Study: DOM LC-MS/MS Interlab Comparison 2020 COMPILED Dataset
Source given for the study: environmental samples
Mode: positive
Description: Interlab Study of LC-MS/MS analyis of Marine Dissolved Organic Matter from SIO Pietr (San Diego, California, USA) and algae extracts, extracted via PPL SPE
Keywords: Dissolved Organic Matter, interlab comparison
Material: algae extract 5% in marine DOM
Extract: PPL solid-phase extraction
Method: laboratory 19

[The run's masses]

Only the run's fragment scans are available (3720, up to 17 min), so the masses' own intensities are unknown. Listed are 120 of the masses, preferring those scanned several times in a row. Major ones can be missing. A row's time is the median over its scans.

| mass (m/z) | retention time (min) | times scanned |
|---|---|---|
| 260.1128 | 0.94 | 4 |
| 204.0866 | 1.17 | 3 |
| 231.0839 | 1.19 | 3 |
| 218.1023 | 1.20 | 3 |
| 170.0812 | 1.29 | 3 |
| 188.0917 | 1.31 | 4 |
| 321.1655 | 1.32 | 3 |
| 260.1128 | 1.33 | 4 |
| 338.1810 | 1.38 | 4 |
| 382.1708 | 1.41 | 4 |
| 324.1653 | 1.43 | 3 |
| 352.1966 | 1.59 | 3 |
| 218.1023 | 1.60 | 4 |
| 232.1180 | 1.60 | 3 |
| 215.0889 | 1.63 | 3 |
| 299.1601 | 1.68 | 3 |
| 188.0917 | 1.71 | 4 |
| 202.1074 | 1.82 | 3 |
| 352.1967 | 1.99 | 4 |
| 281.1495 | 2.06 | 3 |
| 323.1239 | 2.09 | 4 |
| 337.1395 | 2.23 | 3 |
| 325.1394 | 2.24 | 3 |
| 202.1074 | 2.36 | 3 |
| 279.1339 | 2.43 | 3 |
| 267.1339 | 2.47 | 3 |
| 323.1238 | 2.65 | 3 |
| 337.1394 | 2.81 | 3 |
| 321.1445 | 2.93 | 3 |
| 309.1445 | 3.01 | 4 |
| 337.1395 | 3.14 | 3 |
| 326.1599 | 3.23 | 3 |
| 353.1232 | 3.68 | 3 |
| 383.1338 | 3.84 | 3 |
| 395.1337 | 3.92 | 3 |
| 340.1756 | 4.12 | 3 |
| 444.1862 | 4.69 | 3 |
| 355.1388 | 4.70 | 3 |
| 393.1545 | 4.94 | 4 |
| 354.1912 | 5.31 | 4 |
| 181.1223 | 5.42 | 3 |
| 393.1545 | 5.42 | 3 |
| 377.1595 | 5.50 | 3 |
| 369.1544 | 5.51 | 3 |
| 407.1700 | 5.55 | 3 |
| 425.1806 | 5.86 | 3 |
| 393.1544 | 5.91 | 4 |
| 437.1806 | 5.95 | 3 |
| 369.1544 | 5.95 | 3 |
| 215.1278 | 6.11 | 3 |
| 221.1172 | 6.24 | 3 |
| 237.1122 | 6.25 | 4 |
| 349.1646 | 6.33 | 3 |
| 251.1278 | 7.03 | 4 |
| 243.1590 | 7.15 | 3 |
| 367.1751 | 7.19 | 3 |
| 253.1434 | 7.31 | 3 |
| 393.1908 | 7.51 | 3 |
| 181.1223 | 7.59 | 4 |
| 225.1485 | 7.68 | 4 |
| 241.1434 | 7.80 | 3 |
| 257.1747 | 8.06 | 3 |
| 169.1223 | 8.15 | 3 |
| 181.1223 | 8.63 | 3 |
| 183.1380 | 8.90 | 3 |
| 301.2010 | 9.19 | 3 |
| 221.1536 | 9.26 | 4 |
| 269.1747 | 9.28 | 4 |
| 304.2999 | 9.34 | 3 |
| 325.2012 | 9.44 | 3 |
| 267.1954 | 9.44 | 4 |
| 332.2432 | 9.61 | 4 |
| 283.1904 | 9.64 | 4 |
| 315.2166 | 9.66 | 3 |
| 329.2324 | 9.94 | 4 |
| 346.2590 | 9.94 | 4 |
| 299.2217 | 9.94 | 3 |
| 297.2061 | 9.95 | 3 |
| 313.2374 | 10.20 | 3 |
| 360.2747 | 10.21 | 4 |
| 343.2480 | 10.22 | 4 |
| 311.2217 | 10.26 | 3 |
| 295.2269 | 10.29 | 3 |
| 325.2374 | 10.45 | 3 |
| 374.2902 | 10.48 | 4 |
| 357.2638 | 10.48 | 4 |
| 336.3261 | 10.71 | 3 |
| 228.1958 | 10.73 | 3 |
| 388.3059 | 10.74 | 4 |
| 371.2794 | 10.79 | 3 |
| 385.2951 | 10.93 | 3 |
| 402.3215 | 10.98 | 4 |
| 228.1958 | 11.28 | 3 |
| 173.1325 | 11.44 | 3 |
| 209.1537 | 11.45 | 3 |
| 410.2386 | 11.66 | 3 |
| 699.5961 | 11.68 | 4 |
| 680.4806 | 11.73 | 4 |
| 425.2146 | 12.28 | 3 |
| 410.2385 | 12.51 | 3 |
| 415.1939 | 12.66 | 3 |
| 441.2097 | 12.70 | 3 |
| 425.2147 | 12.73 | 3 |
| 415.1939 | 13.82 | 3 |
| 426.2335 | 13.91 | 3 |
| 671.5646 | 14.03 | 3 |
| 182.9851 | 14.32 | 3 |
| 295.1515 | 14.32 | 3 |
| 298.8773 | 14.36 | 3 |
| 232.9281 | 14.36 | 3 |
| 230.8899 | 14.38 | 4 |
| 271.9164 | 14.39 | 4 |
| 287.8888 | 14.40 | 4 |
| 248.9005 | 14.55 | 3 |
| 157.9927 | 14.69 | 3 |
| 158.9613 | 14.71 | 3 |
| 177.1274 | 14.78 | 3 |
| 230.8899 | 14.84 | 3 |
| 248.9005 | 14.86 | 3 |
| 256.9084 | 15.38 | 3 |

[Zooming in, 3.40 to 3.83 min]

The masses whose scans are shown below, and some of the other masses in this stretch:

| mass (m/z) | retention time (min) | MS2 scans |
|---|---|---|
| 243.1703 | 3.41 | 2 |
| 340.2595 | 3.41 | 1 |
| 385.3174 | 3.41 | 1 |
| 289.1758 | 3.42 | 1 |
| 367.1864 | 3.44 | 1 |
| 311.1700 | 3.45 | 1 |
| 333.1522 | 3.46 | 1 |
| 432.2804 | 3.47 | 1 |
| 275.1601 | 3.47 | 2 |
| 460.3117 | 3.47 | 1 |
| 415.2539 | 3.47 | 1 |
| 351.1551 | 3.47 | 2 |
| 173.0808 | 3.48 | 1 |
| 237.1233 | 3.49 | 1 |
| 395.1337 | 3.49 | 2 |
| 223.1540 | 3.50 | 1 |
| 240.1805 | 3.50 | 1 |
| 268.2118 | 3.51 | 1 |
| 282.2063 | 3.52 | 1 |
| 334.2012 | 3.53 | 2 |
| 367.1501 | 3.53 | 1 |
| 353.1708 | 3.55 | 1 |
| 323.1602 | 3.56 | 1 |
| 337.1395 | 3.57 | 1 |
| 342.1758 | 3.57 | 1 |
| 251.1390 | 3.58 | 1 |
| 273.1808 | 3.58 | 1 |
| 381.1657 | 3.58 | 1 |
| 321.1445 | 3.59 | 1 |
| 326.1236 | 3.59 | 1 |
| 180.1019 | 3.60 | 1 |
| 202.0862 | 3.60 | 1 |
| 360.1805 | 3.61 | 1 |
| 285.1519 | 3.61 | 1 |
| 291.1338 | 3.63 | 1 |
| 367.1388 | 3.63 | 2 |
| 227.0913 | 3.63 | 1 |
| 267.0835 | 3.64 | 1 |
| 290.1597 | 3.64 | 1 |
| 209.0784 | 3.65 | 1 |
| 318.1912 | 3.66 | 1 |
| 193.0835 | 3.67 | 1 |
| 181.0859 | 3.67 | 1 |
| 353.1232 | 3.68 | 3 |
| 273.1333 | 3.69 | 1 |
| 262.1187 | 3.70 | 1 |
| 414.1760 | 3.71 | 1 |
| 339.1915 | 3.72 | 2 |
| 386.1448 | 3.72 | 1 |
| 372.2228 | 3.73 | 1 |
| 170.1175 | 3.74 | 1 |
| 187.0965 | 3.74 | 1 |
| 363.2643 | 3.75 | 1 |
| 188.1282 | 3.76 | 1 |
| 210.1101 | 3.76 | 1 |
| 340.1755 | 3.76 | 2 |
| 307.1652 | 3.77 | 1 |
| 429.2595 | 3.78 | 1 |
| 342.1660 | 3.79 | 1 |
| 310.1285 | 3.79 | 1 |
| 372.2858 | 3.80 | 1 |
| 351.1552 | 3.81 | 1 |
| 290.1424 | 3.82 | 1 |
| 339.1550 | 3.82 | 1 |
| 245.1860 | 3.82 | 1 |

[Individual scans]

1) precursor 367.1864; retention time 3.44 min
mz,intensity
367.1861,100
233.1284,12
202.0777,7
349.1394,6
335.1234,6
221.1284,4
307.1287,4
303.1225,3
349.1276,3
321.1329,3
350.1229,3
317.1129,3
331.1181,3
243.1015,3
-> Reads as calcium adduct ion (CaC12H31N4O6+). (p = 0.62)

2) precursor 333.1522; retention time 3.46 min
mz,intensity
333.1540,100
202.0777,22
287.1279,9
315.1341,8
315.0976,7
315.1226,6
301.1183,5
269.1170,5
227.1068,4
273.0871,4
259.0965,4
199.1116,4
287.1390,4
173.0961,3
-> No confident formula. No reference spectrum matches.

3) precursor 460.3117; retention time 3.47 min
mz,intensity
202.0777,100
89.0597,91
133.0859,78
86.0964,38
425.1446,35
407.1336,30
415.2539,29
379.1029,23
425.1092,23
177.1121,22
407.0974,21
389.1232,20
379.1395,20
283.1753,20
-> Tentative composition C20H46NO10+. This scan alone may not settle the call.

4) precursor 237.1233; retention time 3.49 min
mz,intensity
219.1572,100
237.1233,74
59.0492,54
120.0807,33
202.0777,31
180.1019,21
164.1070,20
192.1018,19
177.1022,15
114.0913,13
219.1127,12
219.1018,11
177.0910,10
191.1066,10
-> Ion C12H17N2O3+, likely [M+H]+ of C12H16N2O3; structure open. (p = 0.96).
Fragment ions:
- 59.0492 C3H7O+
- 114.0913 C6H12NO+
- 120.0807 C8H10N+
- 164.1070 C10H14NO+ (C2H3NO2 lost)
- 177.0910 C11H13O2+ (CH4N2O lost)
- 177.1022 C10H13N2O+ (C2H4O2 lost)
- 180.1019 C10H14NO2+ (C2H3NO lost)
- 192.1018 C11H14NO2+ (CH3NO lost)
- 219.1127 C12H15N2O2+ (H2O lost)
- 237.1233 C12H17N2O3+ precursor

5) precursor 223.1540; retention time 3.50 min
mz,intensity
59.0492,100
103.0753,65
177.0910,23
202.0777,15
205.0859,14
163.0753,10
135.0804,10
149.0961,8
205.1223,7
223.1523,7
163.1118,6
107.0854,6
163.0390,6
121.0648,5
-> Tentatively Tetraglyme, COCCOCCOCCOCCOC (C10H22O5, [M+H]+). (p = 0.51). Likely class: Organooxygen compounds.
Fragment ions:
- 59.0492 C3H7O+
- 103.0753 C5H11O2+
- 107.0854 C8H11+
- 121.0648 C8H9O+
- 135.0804 C9H11O+
- 223.1523 C10H23O5+ precursor
Chance of each structure for C10H22O5 [M+H]+:
- 51% Tetraglyme, COCCOCCOCCOCCOC
- 49% something else

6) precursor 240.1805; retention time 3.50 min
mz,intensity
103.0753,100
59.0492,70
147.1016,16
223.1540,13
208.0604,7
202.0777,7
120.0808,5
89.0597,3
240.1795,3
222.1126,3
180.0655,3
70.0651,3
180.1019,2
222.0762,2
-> Appears at about the same time as scan 5, and the two masses fit one molecule, C10H22O5, as [M+H]+ there and [M+NH4]+ here. C10H22O5, seen as [M+NH4]+; assigned to Tetraglyme, COCCOCCOCCOCCOC. (p = 0.97). Likely class: Organooxygen compounds.
Fragment ions:
- 59.0492 C3H7O+
- 103.0753 C5H11O2+ (*CCOCCOC)
- 147.1016 C7H15O3+ (*CCOCCOCCOC)
- 223.1540 C10H23O5+ (NH3 lost)
- 240.1795 C10H26NO5+ precursor
Chance of each structure for C10H22O5 [M+NH4]+:
- 97% Tetraglyme, COCCOCCOCCOCCOC
- 3% something else

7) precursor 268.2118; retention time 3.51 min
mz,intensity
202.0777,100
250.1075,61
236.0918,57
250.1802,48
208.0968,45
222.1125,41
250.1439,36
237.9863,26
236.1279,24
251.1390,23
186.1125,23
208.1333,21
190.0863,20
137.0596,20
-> Tentative composition C12H30NO5+. This scan alone may not settle the call.

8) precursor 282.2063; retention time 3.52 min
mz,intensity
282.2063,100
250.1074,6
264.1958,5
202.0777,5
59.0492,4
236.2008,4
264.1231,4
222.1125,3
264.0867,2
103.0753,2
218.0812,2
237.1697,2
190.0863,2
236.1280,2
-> Composition C16H28NO3+; not identified further. This scan alone may not settle the call.

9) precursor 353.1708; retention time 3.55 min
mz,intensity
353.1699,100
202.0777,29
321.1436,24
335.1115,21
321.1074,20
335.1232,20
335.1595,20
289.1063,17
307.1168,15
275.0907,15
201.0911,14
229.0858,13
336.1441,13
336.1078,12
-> Reads as calcium adduct ion (CaC11H29N4O6+). (p = 0.61)

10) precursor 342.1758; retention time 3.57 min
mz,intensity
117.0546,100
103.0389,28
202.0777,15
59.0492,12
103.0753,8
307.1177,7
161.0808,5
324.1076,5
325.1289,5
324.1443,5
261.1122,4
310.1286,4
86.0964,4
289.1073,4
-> Tentatively COC(=O)COCCOCCOCCOCCOCC(=O)O (C13H24O9, [M+NH4]+). (p = 0.55). Likely class: Carboxylic acids and derivatives.
Fragment ions:
- 59.0492 C3H7O+
- 103.0389 C4H7O3+
- 103.0753 C5H11O2+
- 117.0546 C5H9O3+
- 161.0808 C7H13O4+
Chance of each structure for C13H24O9 [M+NH4]+:
- 55% COC(=O)COCCOCCOCCOCCOCC(=O)O
- 45% something else

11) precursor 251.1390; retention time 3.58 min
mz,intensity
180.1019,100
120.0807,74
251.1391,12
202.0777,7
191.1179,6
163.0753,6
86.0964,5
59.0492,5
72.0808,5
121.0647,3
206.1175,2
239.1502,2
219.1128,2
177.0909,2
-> [M+H]+ of C13H18N2O3; a weak lead is COC(=O)C(Cc1ccccc1)NC(=O)C(C)N or something close to it. (p = 0.51). Likely class: Carboxylic acids and derivatives.
Fragment ions:
- 59.0492 C3H7O+
- 72.0808 C4H10N+
- 86.0964 C5H12N+
- 120.0807 C8H10N+
- 163.0753 C10H11O2+ (C3H8N2O lost)
- 180.1019 C10H14NO2+ (C3H5NO lost)
- 191.1179 C11H15N2O+ (C2H4O2 lost)
- 251.1391 C13H19N2O3+ precursor

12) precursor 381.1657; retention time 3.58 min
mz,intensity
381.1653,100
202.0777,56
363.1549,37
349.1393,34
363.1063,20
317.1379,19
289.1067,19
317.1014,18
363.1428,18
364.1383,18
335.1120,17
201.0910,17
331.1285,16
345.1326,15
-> Composition C18H25N2O7+; not identified further. This scan alone may not settle the call. (p = 0.94).
Fragment ions:
- 201.0910 C13H13O2+
- 289.1067 C16H17O5+ (C2H8N2O2 lost)
- 317.1014 C17H17O6+
- 331.1285 C17H19N2O5+
- 335.1120 C17H19O7+ (CH6N2 lost)
- 349.1393 C17H21N2O6+ (CH4O lost)
- 363.1549 C18H23N2O6+ (H2O lost)
- 364.1383 C18H22NO7+ (NH3 lost)
- 381.1653 C18H25N2O7+ precursor

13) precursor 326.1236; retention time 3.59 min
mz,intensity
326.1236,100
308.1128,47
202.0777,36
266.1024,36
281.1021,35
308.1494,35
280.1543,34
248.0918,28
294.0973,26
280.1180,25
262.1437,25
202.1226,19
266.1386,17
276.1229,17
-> Tentative composition C15H20NO7+. (p = 0.72).
Fragment ions:
- 202.1226 C13H16NO+
- 248.0918 C13H14NO4+ (C2H6O3 lost)
- 266.1024 C13H16NO5+ (C2H4O2 lost)
- 280.1180 C14H18NO5+ (CH2O2 lost)
- 281.1021 C14H17O6+ (CH3NO lost)
- 294.0973 C14H16NO6+ (CH4O lost)
- 308.1128 C15H18NO6+ (H2O lost)
- 326.1236 C15H20NO7+ precursor

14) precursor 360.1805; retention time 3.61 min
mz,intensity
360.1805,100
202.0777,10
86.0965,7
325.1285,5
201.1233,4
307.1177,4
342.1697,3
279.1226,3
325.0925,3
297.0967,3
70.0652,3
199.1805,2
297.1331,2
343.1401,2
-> Tentative composition C20H26NO5+. Another ion of the same compound would help confirm this. (p = 0.53).
Fragment ions:
- 70.0652 C4H8N+
- 86.0965 C5H12N+
- 279.1226 C15H19O5+ (C5H7N lost)
- 342.1697 C20H24NO4+ (H2O lost)
- 360.1805 C20H26NO5+ precursor

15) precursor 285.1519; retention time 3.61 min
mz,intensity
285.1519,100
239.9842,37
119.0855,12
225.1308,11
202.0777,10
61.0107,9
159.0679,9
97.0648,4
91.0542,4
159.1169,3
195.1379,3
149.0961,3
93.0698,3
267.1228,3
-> Tentative composition C15H25O3S+. This scan alone may not settle the call.

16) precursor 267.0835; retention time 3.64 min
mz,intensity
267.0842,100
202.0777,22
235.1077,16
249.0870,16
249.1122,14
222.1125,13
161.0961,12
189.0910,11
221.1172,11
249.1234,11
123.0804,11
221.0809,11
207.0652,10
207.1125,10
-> Tentative composition C11H16NaO6+. Another ion of the same compound would help confirm this.

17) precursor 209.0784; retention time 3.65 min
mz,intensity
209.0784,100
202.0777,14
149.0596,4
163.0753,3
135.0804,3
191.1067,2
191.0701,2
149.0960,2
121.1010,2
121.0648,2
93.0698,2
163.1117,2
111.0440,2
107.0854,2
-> Tentative composition C9H14NaO4+.

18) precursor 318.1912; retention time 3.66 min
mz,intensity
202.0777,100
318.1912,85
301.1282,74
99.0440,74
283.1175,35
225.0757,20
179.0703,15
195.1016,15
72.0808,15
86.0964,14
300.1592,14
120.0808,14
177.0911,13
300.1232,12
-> Tentative composition C15H28NO6+. This spectrum alone may not be enough to confirm it.

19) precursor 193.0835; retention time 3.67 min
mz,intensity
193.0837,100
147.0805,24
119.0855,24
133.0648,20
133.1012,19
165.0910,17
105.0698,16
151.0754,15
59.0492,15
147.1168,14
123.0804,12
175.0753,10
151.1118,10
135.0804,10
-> Ion C9H14NaO3+, likely [M+Na]+ of C9H14O3; structure open. (p = 0.78).
Fragment ions:
- 59.0492 C3H7O+
- 105.0698 C8H9+
- 119.0855 C9H11+
- 133.0648 C9H9O+
- 135.0804 C9H11O+
- 151.0754 C9H11O2+
- 193.0837 C9H14NaO3+ precursor

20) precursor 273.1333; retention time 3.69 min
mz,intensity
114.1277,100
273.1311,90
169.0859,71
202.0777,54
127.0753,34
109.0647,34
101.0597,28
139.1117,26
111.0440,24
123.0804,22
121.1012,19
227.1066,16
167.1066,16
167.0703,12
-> Mass differences fit C6H10O4 to 127.0753. Low-mass fragments fit 169.0859 C9H13O3+, 167.1066 C10H15O2+, 167.0703 C9H11O3+, 139.1117 C9H15O+, 127.0753 C7H11O2+, 114.1277 C7H16N+, 111.0440 C6H7O2+, 109.0647 C7H9O+, 101.0597 C5H9O2+. No confident formula. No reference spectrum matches.

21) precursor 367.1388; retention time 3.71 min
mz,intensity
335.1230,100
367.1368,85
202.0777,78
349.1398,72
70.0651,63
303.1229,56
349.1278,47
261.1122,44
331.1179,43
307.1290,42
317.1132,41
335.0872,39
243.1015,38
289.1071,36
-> Mass differences fit H2O to 349.1278, 2 H2O to 331.1179, CH2O2 + H2O to 303.1229. Low-mass fragments fit 70.0651 C4H8N+. Commonly read as 70.0651 (proline immonium), though other structures fit. No confident formula. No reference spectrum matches.

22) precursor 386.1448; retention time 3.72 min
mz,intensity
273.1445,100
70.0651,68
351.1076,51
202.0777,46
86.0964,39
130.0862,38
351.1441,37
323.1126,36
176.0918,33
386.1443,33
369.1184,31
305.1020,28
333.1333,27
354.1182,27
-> Tentative composition C17H24NO9+. (p = 0.88).
Fragment ions:
- 176.0918 C7H14NO4+
- 305.1020 C16H17O6+
- 323.1126 C16H19O7+ (CH5NO2 lost)
- 351.1076 C17H19O8+ (H2O + NH3 lost)
- 354.1182 C16H20NO8+ (CH4O lost)
- 369.1184 C17H21O9+ (NH3 lost)
- 386.1443 C17H24NO9+ precursor

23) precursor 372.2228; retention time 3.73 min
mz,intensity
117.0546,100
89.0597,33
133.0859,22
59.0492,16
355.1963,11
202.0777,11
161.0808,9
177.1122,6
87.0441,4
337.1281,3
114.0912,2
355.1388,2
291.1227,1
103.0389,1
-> [M+NH4]+ of C15H30O9, probably COC(=O)COCCOCCOCCOCCOCCOCCO. (p = 0.72). Likely class: Carboxylic acids and derivatives.
Fragment ions:
- 59.0492 C3H7O+
- 89.0597 C4H9O2+ (*CCOCCO)
- 117.0546 C5H9O3+
- 133.0859 C6H13O3+ (*CCOCCOCCO)
- 161.0808 C7H13O4+
- 177.1122 C8H17O4+ (*CCOCCOCCOCCO)
- 355.1963 C15H31O9+ (NH3 lost)
Chance of each structure for C15H30O9 [M+NH4]+:
- 72% COC(=O)COCCOCCOCCOCCOCCOCCO
- 5% O=C(O)CCOCCOCCOCCOCCOCCOCCO
- 23% something else

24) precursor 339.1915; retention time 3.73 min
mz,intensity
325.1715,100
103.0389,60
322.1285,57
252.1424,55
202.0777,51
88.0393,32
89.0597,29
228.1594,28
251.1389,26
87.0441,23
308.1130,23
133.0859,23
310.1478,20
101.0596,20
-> Tentative composition C17H27N2O5+. This scan alone may not settle the call. (p = 0.77).
Fragment ions:
- 87.0441 C4H7O2+
- 88.0393 C3H6NO2+
- 101.0596 C5H9O2+
- 103.0389 C4H7O3+
- 228.1594 C12H22NO3+
- 251.1389 C13H19N2O3+ (C4H8O2 lost)

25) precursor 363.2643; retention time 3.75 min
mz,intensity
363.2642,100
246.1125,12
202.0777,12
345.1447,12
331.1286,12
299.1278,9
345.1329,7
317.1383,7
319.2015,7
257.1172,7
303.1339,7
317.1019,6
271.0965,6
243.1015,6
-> Reads as calcium adduct ion (CaC15H39N4O3+). (p = 0.66)

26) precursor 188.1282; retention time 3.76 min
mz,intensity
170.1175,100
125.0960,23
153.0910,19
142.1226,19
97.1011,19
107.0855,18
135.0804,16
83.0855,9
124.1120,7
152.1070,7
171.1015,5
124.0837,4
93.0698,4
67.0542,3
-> Tentatively 9-amino-9-oxononanoic acid, NC(=O)CCCCCCCC(=O)O (C9H17NO3, [M+H]+). (p = 0.52). Likely class: Fatty Acyls.
Fragment ions:
- 83.0855 C6H11+
- 97.1011 C7H13+ (C2H5NO3 lost)
- 107.0855 C8H11+
- 124.1120 C8H14N+ (CH2O2 + H2O lost)
- 125.0960 C8H13O+ (CH5NO2 lost)
- 135.0804 C9H11O+ (2 H2O + NH3 lost)
- 142.1226 C8H16NO+ (CH2O2 lost)
- 152.1070 C9H14NO+ (2 H2O lost)
- 153.0910 C9H13O2+ (H2O + NH3 lost)
- 170.1175 C9H16NO2+ (H2O lost)
- 171.1015 C9H15O3+ (NH3 lost)
Chance of each structure for C9H17NO3 [M+H]+:
- 52% 9-amino-9-oxononanoic acid, NC(=O)CCCCCCCC(=O)O
- 7% 8-amino-7-oxononanoic acid, CC(N)C(=O)CCCCCC(=O)O
- 5% 8-amino-2-methyl-8-oxooctanoic acid, CC(CCCCCC(N)=O)C(=O)O
- 36% something else

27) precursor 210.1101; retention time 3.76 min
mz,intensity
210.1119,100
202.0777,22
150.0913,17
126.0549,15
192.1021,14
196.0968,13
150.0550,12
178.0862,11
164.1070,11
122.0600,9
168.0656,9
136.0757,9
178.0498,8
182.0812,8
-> Appears at about the same time as scan 26, and the two masses fit one molecule, C9H17NO3, as [M+H]+ there and [M+Na]+ here. Going by this scan only: Low-mass fragments fit 136.0757 C8H10NO+. Commonly read as 136.0757 (tyrosine immonium), though other structures fit. No confident formula. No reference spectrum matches.

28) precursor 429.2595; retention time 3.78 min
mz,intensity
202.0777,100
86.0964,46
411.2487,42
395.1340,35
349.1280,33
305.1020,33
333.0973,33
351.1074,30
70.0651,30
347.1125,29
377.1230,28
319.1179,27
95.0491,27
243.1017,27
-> Composition C21H37N2O7+; not identified further. This scan alone may not settle the call.

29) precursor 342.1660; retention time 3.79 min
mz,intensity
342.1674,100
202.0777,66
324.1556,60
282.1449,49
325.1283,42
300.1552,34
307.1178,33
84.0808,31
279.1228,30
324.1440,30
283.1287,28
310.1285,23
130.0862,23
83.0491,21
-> Tentative composition C15H24N3O6+. (p = 0.72).
Fragment ions:
- 83.0491 C5H7O+
- 84.0808 C5H10N+
- 130.0862 C6H12NO2+
- 282.1449 C13H20N3O4+ (C2H4O2 lost)
- 283.1287 C13H19N2O5+ (C2H5NO lost)
- 300.1552 C13H22N3O5+ (C2H2O lost)
- 324.1556 C15H22N3O5+ (H2O lost)
- 342.1674 C15H24N3O6+ precursor

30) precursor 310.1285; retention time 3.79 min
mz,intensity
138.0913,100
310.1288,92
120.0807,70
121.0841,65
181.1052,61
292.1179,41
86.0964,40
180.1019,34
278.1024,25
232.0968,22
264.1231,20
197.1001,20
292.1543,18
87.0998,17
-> Ion C15H20NO6+, likely [M+H]+ of C15H19NO6; structure open. (p = 0.84).
Fragment ions:
- 86.0964 C5H12N+
- 120.0807 C8H10N+
- 138.0913 C8H12NO+
- 180.1019 C10H14NO2+
- 232.0968 C13H14NO3+ (C2H6O3 lost)
- 264.1231 C14H18NO4+ (CH2O2 lost)
- 278.1024 C14H16NO5+ (CH4O lost)
- 292.1179 C15H18NO5+ (H2O lost)
- 310.1288 C15H20NO6+ precursor

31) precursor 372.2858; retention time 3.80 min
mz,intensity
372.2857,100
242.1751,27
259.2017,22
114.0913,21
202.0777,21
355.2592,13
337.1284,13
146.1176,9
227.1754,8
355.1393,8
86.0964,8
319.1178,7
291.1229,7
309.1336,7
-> Ion C19H38N3O4+, likely [M+H]+ of C19H37N3O4; structure open. This scan alone may not settle the call. (p = 0.89).
Fragment ions:
- 86.0964 C5H12N+
- 114.0913 C6H12NO+
- 146.1176 C7H16NO2+
- 227.1754 C12H23N2O2+
- 242.1751 C13H24NO3+
- 259.2017 C13H27N2O3+
- 355.2592 C19H35N2O4+ (NH3 lost)
- 372.2857 C19H38N3O4+ precursor
Chance of each structure for C19H37N3O4 [M+H]+:
- 13% COC(=O)CCCCCNC(=O)CCCCCNC(=O)CCCCCN (in silico)
- 87% something else

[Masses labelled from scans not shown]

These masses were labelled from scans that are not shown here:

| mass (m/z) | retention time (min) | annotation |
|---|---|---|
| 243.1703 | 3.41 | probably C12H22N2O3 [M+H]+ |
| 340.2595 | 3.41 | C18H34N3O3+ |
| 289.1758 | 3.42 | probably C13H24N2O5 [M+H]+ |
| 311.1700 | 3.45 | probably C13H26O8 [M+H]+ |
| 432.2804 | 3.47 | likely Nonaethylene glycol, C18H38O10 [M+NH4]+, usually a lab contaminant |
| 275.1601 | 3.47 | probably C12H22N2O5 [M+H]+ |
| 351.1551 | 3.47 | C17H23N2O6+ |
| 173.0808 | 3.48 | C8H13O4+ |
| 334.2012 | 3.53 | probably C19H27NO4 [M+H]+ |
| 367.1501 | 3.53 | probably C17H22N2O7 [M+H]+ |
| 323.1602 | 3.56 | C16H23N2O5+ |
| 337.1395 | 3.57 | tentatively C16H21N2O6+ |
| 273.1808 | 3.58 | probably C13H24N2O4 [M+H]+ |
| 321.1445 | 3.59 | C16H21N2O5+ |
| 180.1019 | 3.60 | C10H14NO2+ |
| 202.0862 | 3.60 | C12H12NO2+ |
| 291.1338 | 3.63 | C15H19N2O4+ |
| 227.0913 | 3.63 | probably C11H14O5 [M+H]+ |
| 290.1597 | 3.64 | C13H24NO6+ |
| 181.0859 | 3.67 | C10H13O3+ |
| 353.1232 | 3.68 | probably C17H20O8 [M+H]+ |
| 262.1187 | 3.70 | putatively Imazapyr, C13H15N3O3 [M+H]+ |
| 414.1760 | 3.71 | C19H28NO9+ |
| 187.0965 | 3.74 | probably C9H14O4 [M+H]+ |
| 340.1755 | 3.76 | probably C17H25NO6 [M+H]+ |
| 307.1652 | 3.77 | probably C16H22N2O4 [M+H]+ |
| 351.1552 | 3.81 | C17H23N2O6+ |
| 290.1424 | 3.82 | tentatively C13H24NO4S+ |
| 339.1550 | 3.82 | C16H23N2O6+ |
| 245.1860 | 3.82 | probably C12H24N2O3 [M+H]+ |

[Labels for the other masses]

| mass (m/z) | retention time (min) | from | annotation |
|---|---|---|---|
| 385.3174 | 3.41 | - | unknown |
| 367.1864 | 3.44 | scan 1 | probably a calcium adduct ion |
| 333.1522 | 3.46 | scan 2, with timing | probably [M+Na]+ of the molecule that gives 311.1700 (C13H26O8) |
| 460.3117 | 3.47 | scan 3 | tentatively C20H46NO10+, in a PEG-type series, so probably a contaminant |
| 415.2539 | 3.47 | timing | probably [M+H]+ of the molecule that gives 432.2804 (likely Nonaethylene glycol), usually a lab contaminant |
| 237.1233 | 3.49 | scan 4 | probably C12H16N2O3 [M+H]+ |
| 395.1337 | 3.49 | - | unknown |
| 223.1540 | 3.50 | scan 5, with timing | probably [M+H]+ of the molecule that gives 240.1805 (Tetraglyme), usually a lab contaminant |
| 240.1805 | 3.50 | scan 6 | Tetraglyme, C10H22O5 [M+NH4]+, usually a lab contaminant |
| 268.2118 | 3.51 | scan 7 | tentatively C12H30NO5+ |
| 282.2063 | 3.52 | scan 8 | probably C16H28NO3+ |
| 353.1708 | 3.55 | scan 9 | probably a calcium adduct ion |
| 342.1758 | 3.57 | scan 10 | tentatively COC(=O)COCCOCCOCCOCCOCC(=O)O, C13H24O9 [M+NH4]+, usually a lab contaminant |
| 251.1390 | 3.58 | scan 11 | tentatively COC(=O)C(Cc1ccccc1)NC(=O)C(C)N or an isomer, C13H18N2O3 [M+H]+ |
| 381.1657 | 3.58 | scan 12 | probably C18H25N2O7+ |
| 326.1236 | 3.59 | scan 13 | tentatively C15H20NO7+ |
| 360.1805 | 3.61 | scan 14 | tentatively C20H26NO5+ |
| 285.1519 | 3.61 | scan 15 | tentatively C15H25O3S+ |
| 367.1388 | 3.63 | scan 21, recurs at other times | unknown (perhaps background, or a peak's tail) |
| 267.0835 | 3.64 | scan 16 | tentatively C11H16NaO6+ |
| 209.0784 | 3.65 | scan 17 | tentatively C9H14NaO4+ |
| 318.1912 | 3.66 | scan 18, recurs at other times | tentatively C15H28NO6+ (perhaps background, or a peak's tail) |
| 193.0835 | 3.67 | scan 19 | probably C9H14O3 [M+Na]+ |
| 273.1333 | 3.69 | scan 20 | unknown |
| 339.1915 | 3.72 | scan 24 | tentatively C17H27N2O5+ |
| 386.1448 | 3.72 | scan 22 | tentatively C17H24NO9+ |
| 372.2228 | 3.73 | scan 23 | likely COC(=O)COCCOCCOCCOCCOCCOCCO, C15H30O9 [M+NH4]+, usually a lab contaminant |
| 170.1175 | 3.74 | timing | probably [M+H-H2O]+ of the molecule that gives 188.1282 (tentatively 9-amino-9-oxononanoic acid) |
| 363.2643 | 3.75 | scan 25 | probably a calcium adduct ion |
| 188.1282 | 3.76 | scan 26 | tentatively 9-amino-9-oxononanoic acid, C9H17NO3 [M+H]+ |
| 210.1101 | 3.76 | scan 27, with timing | probably [M+Na]+ of the molecule that gives 188.1282 (tentatively 9-amino-9-oxononanoic acid) |
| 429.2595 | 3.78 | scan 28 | probably C21H37N2O7+ |
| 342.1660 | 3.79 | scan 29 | tentatively C15H24N3O6+ |
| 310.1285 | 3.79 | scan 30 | probably C15H19NO6 [M+H]+ |
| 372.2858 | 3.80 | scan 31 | probably C19H37N3O4 [M+H]+ |

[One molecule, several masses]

- At 3.45 min, 2 masses probably come from one molecule, C13H26O8: 311.1700 [M+H]+ and 333.1522 [M+Na]+.
- At 3.47 min, 2 masses probably come from one molecule, likely Nonaethylene glycol (C18H38O10), usually a lab contaminant: 432.2804 [M+NH4]+ and 415.2539 [M+H]+.
- At 3.50 min, 2 masses probably come from one molecule, Tetraglyme (C10H22O5), usually a lab contaminant: 240.1805 [M+NH4]+ and 223.1540 [M+H]+.
- At 3.76 min, 3 masses probably come from one molecule, tentatively 9-amino-9-oxononanoic acid (C9H17NO3): 188.1282 [M+H]+, 210.1101 [M+Na]+ and 170.1175 [M+H-H2O]+.